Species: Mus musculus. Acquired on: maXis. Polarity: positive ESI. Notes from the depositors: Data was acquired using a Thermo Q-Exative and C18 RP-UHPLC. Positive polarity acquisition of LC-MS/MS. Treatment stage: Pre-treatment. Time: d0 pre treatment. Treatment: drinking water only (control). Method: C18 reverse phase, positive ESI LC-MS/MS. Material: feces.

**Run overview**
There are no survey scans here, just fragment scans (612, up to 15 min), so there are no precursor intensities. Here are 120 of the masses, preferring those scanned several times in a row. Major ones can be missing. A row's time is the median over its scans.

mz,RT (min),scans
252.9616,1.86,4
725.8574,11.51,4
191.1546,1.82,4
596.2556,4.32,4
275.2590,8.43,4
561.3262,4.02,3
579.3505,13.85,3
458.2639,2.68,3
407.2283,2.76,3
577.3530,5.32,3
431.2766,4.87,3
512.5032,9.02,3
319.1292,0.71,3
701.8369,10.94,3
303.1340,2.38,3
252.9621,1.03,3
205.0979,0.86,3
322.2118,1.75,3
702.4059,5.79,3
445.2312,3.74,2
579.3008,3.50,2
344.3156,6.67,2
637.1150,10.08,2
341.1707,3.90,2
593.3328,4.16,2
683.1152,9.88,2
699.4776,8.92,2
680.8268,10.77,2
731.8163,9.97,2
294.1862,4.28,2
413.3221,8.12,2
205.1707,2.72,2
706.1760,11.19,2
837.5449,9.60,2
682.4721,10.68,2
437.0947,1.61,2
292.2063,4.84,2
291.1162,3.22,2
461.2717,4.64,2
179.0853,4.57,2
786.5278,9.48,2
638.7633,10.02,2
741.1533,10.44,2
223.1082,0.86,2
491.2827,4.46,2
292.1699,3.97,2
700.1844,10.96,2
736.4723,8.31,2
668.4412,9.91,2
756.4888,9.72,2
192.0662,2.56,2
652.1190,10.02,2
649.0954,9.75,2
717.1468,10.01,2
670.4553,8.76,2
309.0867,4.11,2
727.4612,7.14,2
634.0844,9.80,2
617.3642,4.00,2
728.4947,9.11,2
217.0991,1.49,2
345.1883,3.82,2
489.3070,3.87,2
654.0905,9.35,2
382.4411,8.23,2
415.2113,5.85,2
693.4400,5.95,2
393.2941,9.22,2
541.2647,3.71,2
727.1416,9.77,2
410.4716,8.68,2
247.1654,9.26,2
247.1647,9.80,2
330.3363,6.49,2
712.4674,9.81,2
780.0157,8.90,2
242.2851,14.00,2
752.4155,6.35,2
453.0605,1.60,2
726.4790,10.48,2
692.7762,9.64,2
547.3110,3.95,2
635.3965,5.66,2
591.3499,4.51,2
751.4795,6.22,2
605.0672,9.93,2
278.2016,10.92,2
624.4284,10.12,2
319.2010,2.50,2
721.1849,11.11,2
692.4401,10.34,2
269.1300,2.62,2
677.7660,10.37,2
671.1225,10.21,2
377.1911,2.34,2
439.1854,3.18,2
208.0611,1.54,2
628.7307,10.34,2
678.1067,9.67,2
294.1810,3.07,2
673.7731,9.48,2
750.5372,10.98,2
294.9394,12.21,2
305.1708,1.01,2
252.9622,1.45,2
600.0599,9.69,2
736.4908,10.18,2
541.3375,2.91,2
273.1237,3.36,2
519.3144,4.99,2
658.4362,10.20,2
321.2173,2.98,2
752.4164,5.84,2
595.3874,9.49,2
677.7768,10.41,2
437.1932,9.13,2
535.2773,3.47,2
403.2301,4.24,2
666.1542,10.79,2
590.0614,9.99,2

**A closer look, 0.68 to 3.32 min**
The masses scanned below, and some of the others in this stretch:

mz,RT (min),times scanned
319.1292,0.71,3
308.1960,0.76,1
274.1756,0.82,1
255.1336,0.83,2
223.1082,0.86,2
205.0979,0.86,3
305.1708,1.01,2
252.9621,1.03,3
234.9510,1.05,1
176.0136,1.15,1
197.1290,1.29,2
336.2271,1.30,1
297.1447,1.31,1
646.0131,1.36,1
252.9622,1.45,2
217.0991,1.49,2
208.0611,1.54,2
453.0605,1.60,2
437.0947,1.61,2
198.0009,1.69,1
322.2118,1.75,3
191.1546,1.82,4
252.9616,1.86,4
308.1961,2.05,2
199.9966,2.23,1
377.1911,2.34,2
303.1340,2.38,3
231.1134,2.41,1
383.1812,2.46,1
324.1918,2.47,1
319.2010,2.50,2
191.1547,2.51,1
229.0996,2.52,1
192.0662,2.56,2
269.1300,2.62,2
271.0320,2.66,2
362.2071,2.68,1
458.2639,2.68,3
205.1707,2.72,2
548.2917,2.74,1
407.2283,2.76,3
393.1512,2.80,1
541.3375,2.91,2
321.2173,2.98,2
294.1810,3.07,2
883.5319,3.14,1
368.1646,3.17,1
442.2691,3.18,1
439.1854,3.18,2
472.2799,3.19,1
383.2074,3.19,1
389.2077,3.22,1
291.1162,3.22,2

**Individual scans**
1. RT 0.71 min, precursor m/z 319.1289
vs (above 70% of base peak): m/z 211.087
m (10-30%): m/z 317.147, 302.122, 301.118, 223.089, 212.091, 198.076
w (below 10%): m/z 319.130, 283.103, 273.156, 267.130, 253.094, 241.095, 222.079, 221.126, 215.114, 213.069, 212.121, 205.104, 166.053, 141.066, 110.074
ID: Ion C16H19N2O5+, likely [M+H]+ of C16H18N2O5; structure open.
Peak formulas, by exact mass:
- 319.130 C16H19N2O5+ precursor
- 301.118 C16H17N2O4+ (H2O lost)
- 211.087 C13H11N2O+
- 198.076 C9H12NO4+
- 141.066 C6H9N2O2+
Candidates for C16H18N2O5 [M+H]+, with the chance of each:
- OCc1cc2c([nH]c3ccccc32)c(C(O)C(O)C(O)CO)n1 (6%)
- OCC(O)C(O)CC(O)c1nccc2c1[nH]c1cccc(O)c12 (in silico) (4%)
- none of these (90%)

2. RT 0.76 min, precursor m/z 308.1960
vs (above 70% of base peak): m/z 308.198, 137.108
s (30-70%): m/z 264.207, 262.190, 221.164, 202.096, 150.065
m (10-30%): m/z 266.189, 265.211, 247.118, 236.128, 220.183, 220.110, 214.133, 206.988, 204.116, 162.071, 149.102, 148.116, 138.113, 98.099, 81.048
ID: Best ion formula, uncertain: C16H26N3O3+. A better scan would help confirm this.

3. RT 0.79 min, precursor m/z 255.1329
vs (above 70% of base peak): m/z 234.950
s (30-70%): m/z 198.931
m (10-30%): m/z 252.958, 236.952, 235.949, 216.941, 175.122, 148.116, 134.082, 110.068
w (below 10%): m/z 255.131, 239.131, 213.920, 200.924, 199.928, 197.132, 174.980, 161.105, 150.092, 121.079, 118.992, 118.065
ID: Best ion formula, uncertain: C12H19N2O4+. A better scan would help confirm this. Some main peaks are unassigned, so the spectrum may be mixed.

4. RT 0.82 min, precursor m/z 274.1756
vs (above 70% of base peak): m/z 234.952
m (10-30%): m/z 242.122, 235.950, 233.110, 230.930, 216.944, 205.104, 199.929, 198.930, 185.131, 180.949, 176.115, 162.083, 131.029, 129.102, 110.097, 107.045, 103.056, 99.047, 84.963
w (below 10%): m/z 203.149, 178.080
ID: By mass alone: 110.097 C7H12N+.

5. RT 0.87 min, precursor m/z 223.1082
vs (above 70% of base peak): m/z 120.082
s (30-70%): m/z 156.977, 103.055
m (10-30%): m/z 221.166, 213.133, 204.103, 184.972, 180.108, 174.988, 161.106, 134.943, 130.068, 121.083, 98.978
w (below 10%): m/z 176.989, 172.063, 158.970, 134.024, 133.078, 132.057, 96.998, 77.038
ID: Ion C11H15N2O3+, likely [M+H]+ of C11H14N2O3; structure open. Some main peaks are unassigned, so the spectrum may be mixed.

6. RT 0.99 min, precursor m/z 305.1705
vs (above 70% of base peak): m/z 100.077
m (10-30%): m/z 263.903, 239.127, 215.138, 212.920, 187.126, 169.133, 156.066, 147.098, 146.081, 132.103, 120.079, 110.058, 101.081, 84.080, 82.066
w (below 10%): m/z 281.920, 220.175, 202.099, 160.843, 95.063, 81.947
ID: Ion C13H25N2O6+, likely [M+H]+ of C13H24N2O6; structure open. A better scan would help confirm this.
Peak formulas, by exact mass:
- 169.133 C9H17N2O+
- 156.066 C7H10NO3+
- 146.081 C6H12NO3+
- 132.103 C6H14NO2+
- 100.077 C5H10NO+
- 84.080 C5H10N+
- 82.066 C5H8N+

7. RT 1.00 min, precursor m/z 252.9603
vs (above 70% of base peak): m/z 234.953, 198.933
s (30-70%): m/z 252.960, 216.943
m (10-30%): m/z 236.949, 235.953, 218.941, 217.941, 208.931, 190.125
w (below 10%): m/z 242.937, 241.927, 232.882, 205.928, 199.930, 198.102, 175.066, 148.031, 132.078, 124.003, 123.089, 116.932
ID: Reads as inorganic or metal-containing ion. A better scan would help confirm this.

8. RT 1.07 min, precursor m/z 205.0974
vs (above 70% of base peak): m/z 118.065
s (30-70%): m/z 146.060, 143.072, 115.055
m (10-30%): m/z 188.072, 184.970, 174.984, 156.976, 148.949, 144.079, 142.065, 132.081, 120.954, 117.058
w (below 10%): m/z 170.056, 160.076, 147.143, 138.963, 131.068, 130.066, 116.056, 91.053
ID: Ion formula C11H13N2O2+; adduct and structure open. A better scan would help confirm this.
Peak formulas, by exact mass:
- 160.076 C10H10NO+ (CH3NO lost)
- 146.060 C9H8NO+ (C2H5NO lost)
- 142.065 C10H8N+ (CH5NO2 lost)
- 132.081 C9H10N+ (C2H3NO2 lost)
- 130.066 C9H8N+ (C2H5NO2 lost)
- 118.065 C8H8N+ (C3H5NO2 lost)
- 117.058 C8H7N+•
- 115.055 C9H7+ (C2H6N2O2 lost)
Candidates for C11H12N2O2 [M+H]+, with the chance of each:
- Tryptophan, NC(Cc1c[nH]c2ccccc12)C(=O)O (13%)
- none of these (87%)

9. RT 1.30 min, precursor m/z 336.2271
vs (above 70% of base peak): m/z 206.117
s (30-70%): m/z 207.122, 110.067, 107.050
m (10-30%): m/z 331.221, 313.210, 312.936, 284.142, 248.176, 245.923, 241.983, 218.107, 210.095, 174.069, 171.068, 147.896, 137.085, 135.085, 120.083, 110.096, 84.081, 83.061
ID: Ion formula C18H30N3O3+; adduct and structure open. A better scan would help confirm this. Some main peaks are unassigned, so the spectrum may be mixed.

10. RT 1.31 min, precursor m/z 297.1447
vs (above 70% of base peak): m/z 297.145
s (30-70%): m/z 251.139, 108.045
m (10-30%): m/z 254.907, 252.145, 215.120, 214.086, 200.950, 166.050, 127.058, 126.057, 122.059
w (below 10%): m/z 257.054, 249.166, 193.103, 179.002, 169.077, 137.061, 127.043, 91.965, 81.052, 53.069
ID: Best ion formula, uncertain: C14H21N2O5+.

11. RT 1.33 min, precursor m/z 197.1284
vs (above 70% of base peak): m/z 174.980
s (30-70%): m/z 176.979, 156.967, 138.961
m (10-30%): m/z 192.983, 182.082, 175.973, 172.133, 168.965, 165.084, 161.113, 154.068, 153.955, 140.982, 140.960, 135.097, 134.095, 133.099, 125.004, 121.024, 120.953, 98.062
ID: Best ion formula, uncertain: C10H17N2O2+. The call may need more than this one scan. Some main peaks are unassigned, so the spectrum may be mixed.

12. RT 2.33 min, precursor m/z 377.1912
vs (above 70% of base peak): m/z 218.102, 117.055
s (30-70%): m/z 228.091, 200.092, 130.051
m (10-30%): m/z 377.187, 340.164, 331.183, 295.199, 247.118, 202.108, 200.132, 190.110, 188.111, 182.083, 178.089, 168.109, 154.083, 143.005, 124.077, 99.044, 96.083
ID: By mass alone: 130.051 C5H8NO3+, 124.077 C7H10NO+, 117.055 C5H9O3+.

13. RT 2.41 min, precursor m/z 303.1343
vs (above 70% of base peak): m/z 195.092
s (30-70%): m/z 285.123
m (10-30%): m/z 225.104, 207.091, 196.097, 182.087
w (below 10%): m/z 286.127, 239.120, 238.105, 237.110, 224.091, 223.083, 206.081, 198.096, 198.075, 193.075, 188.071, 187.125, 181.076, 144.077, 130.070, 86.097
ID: [M+H]+ of C16H18N2O4; best candidate, uncertain: Aspergillspin B, OCC(O)C(O)CC(O)c1nccc2c1[nH]c1ccccc12.
Peak formulas, by exact mass:
- 285.123 C16H17N2O3+ (H2O lost)
- 225.104 C14H13N2O+ (C2H6O3 lost)
- 224.091 C11H14NO4+ (C5H5N lost)
- 207.091 C14H11N2+
- 206.081 C11H12NO3+ (C5H7NO lost)
- 198.075 C9H12NO4+
- 195.092 C13H11N2+
- 193.075 C13H9N2+
- 188.071 C11H10NO2+
- 181.076 C12H9N2+
- 86.097 C5H12N+
Candidates for C16H18N2O4 [M+H]+, with the chance of each:
- Aspergillspin B, OCC(O)C(O)CC(O)c1nccc2c1[nH]c1ccccc12 (56%)
- none of these (44%)

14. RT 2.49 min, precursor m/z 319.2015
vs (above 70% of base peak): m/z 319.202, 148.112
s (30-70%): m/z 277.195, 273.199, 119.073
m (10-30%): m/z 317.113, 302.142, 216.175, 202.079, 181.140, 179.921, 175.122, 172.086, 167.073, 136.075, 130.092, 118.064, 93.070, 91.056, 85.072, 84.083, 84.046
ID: Ion C18H27N2O3+, likely [M+H]+ of C18H26N2O3; structure open.

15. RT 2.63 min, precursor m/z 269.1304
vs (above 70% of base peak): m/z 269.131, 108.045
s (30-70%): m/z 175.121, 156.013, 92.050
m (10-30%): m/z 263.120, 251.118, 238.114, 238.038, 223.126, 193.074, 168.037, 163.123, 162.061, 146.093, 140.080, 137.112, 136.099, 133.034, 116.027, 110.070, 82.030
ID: Neutral losses: CH2O2 to 223.126. By mass alone: 92.050 C6H6N+, 82.030 C4H4NO+.

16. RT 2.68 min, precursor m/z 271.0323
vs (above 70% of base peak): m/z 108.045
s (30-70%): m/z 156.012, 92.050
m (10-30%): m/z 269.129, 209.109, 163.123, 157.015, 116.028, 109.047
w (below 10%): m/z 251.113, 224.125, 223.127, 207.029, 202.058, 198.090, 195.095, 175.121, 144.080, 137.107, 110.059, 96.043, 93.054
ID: [M+H]+ of C9H10N4O2S2, probably sulfamethizole, Cc1nnc(NS(=O)(=O)c2ccc(N)cc2)s1.
Peak formulas, by exact mass:
- 156.012 C6H6NO2S+ (*S(=O)(=O)c1ccc(N)cc1)
- 116.028 C3H6N3S+
- 108.045 C6H6NO+
- 92.050 C6H6N+ (*c1ccc(N)cc1)
Candidates for C9H10N4O2S2 [M+H]+, with the chance of each:
- sulfamethizole, Cc1nnc(NS(=O)(=O)c2ccc(N)cc2)s1 (89%)
- none of these (11%)

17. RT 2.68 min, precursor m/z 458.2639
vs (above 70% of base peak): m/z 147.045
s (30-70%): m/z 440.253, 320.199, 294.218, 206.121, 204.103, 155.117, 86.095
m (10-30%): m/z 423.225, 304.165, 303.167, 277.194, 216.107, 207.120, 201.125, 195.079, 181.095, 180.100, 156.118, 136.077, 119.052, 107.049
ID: Neutral losses: H2O to 440.253. By mass alone: 136.077 C8H10NO+.

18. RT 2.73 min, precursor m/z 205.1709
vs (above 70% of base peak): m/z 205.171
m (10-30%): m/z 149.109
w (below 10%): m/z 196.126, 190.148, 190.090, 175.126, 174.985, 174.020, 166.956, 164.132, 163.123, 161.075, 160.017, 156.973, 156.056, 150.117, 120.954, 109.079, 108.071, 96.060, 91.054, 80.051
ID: Best ion formula, uncertain: C13H21N2+. A better scan would help confirm this.

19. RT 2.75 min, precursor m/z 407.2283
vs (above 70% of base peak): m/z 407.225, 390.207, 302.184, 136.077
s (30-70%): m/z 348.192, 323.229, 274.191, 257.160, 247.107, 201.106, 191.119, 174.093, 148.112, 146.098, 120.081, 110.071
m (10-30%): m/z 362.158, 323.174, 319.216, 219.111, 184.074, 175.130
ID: By mass alone: 148.112 C10H14N+, 136.077 C8H10NO+, 120.081 C8H10N+.

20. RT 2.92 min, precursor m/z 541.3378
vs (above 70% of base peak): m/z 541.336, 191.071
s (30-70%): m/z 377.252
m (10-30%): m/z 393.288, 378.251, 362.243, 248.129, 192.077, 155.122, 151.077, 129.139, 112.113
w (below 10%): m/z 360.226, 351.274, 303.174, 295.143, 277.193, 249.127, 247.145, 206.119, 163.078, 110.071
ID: Ion C30H45N4O5+, likely [M+H]+ of C30H44N4O5; structure open.
Peak formulas, by exact mass:
- 541.336 C30H45N4O5+ precursor
- 378.251 C21H34N2O4+•
- 362.243 C20H32N3O3+
- 360.226 C20H30N3O3+
- 303.174 C22H23O+
- 277.193 C16H25N2O2+
- 249.127 C18H17O+
- 248.129 C14H18NO3+
- 247.145 C14H19N2O2+
- 206.119 C12H16NO2+
- 191.071 C11H11O3+
- 129.139 C7H17N2+
- 112.113 C7H14N+
- 110.071 C5H8N3+

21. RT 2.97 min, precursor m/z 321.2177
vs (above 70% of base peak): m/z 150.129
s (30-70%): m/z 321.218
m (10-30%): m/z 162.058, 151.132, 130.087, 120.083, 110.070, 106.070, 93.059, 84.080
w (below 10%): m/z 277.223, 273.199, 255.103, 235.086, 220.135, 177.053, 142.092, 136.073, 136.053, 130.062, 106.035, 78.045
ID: Ion C18H29N2O3+, likely [M+H]+ of C18H28N2O3; structure open.
Peak formulas, by exact mass:
- 321.218 C18H29N2O3+ precursor
- 220.135 C13H18NO2+
- 150.129 C10H16N+
- 130.087 C6H12NO2+
- 84.080 C5H10N+

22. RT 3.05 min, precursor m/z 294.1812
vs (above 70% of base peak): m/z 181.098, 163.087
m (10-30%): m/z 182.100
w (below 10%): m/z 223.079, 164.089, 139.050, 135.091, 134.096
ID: Ion C15H24N3O3+, likely [M+H]+ of C15H23N3O3; structure open. A better scan would help confirm this.
Peak formulas, by exact mass:
- 181.098 C9H13N2O2+
- 163.087 C9H11N2O+
- 139.050 C6H7N2O2+
- 134.096 C9H12N+

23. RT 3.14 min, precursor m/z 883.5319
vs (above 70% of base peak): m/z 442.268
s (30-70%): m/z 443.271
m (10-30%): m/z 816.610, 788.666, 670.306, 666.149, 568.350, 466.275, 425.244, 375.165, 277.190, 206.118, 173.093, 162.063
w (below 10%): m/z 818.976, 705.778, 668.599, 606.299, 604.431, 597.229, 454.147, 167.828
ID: Best ion formula, uncertain: C50H71N6O8+. This ion alone may not settle the call.
Peak formulas, by exact mass:
- 606.299 C37H40N3O5+
- 597.229 C34H33N2O8+
- 568.350 C31H46N5O5+
- 466.275 C32H36NO2+
- 454.147 C31H20NO3+
- 206.118 C12H16NO2+
- 173.093 C7H13N2O3+

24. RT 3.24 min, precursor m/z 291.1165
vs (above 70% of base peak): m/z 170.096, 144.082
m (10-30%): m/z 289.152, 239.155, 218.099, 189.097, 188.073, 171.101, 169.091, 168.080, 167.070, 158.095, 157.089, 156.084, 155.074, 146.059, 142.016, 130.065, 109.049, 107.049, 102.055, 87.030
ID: Best ion formula, uncertain: C15H19N2O2S+.
Peak formulas, by exact mass:
- 218.099 C13H16NS+ (C2H3NO2 lost)
- 188.073 C8H14NO2S+
- 170.096 C12H12N+
- 168.080 C12H10N+
- 156.084 C8H14NS+
- 155.074 C11H9N+•
- 144.082 C10H10N+
- 130.065 C9H8N+
- 107.049 C7H7O+
- 102.055 C4H8NO2+
Candidates for C15H18N2O2S [M+H]+, with the chance of each:
- CC(=O)SCCC1c2[nH]c3ccccc3c2CCN1O (39%)
- CCOC(=O)C1=C(C)NC(SC)=NC1c1ccccc1 (3%)
- none of these (58%)

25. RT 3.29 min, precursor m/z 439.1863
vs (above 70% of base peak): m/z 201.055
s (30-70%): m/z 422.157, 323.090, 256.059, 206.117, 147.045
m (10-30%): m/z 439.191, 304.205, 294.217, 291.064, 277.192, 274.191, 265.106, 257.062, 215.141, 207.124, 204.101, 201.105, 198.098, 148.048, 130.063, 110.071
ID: Best ion formula, uncertain: C24H27N2O6+.
Peak formulas, by exact mass:
- 439.191 C24H27N2O6+ precursor
- 323.090 C19H15O5+
- 304.205 C22H26N+
- 291.064 C18H11O4+
- 265.106 C14H17O5+
- 215.141 C10H19N2O3+
- 207.124 C9H19O5+
- 206.117 C12H16NO2+
- 201.055 C12H9O3+
- 198.098 C6H16NO6+
- 147.045 C9H7O2+

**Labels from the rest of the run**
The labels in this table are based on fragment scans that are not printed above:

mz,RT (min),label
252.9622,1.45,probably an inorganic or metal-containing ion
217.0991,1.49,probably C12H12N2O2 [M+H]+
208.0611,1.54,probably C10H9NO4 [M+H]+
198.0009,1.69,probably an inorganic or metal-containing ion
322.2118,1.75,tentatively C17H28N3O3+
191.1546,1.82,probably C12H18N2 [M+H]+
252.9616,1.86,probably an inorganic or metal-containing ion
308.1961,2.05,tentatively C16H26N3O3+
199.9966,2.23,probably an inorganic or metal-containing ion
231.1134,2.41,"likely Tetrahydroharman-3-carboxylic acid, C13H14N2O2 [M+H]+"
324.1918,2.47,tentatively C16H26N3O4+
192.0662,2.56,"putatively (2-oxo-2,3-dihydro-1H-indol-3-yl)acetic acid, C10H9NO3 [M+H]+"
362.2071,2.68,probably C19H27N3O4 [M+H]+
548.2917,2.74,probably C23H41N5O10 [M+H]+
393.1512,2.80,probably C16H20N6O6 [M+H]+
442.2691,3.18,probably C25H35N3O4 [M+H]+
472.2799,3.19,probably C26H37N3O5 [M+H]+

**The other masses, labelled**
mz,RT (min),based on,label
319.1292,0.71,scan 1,probably C16H18N2O5 [M+H]+
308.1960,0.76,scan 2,tentatively C16H26N3O3+
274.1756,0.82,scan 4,unlabelled
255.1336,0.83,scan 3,tentatively C12H19N2O4+ (the spectrum may be mixed)
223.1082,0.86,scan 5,probably C11H14N2O3 [M+H]+ (the spectrum may be mixed)
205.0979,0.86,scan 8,probably C11H13N2O2+
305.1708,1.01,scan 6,probably C13H24N2O6 [M+H]+
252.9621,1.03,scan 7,probably an inorganic or metal-containing ion
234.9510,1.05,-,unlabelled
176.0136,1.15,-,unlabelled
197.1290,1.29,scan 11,tentatively C10H17N2O2+ (the spectrum may be mixed)
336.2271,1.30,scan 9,probably C18H30N3O3+ (the spectrum may be mixed)
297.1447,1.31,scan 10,tentatively C14H21N2O5+
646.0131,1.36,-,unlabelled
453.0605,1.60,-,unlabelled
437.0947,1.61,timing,probably [2M+Na]+ of the molecule that gives 208.0611 (C10H9NO4)
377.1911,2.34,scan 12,unlabelled
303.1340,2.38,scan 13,"tentatively Aspergillspin B, C16H18N2O4 [M+H]+"
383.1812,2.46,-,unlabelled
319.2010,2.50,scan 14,probably C18H26N2O3 [M+H]+
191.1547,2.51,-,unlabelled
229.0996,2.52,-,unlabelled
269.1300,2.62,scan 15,unlabelled
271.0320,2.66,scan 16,"likely sulfamethizole, C9H10N4O2S2 [M+H]+, often an added standard"
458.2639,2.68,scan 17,unlabelled
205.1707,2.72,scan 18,tentatively C13H21N2+
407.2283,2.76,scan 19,unlabelled
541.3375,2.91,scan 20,probably C30H44N4O5 [M+H]+
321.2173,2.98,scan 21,probably C18H28N2O3 [M+H]+
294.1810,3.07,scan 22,probably C15H23N3O3 [M+H]+
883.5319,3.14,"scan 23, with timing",probably [2M+H]+ of the molecule that gives 442.2691 (C25H35N3O4)
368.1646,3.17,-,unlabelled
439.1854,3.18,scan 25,tentatively C24H27N2O6+
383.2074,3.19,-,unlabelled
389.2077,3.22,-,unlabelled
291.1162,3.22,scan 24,tentatively C15H19N2O2S+

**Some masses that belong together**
- At 1.54 min, 2 masses probably come from one molecule, C10H9NO4: 208.0611 [M+H]+ and 437.0947 [2M+Na]+.
- At 3.18 min, 2 masses probably come from one molecule, C25H35N3O4: 442.2691 [M+H]+ and 883.5319 [2M+H]+.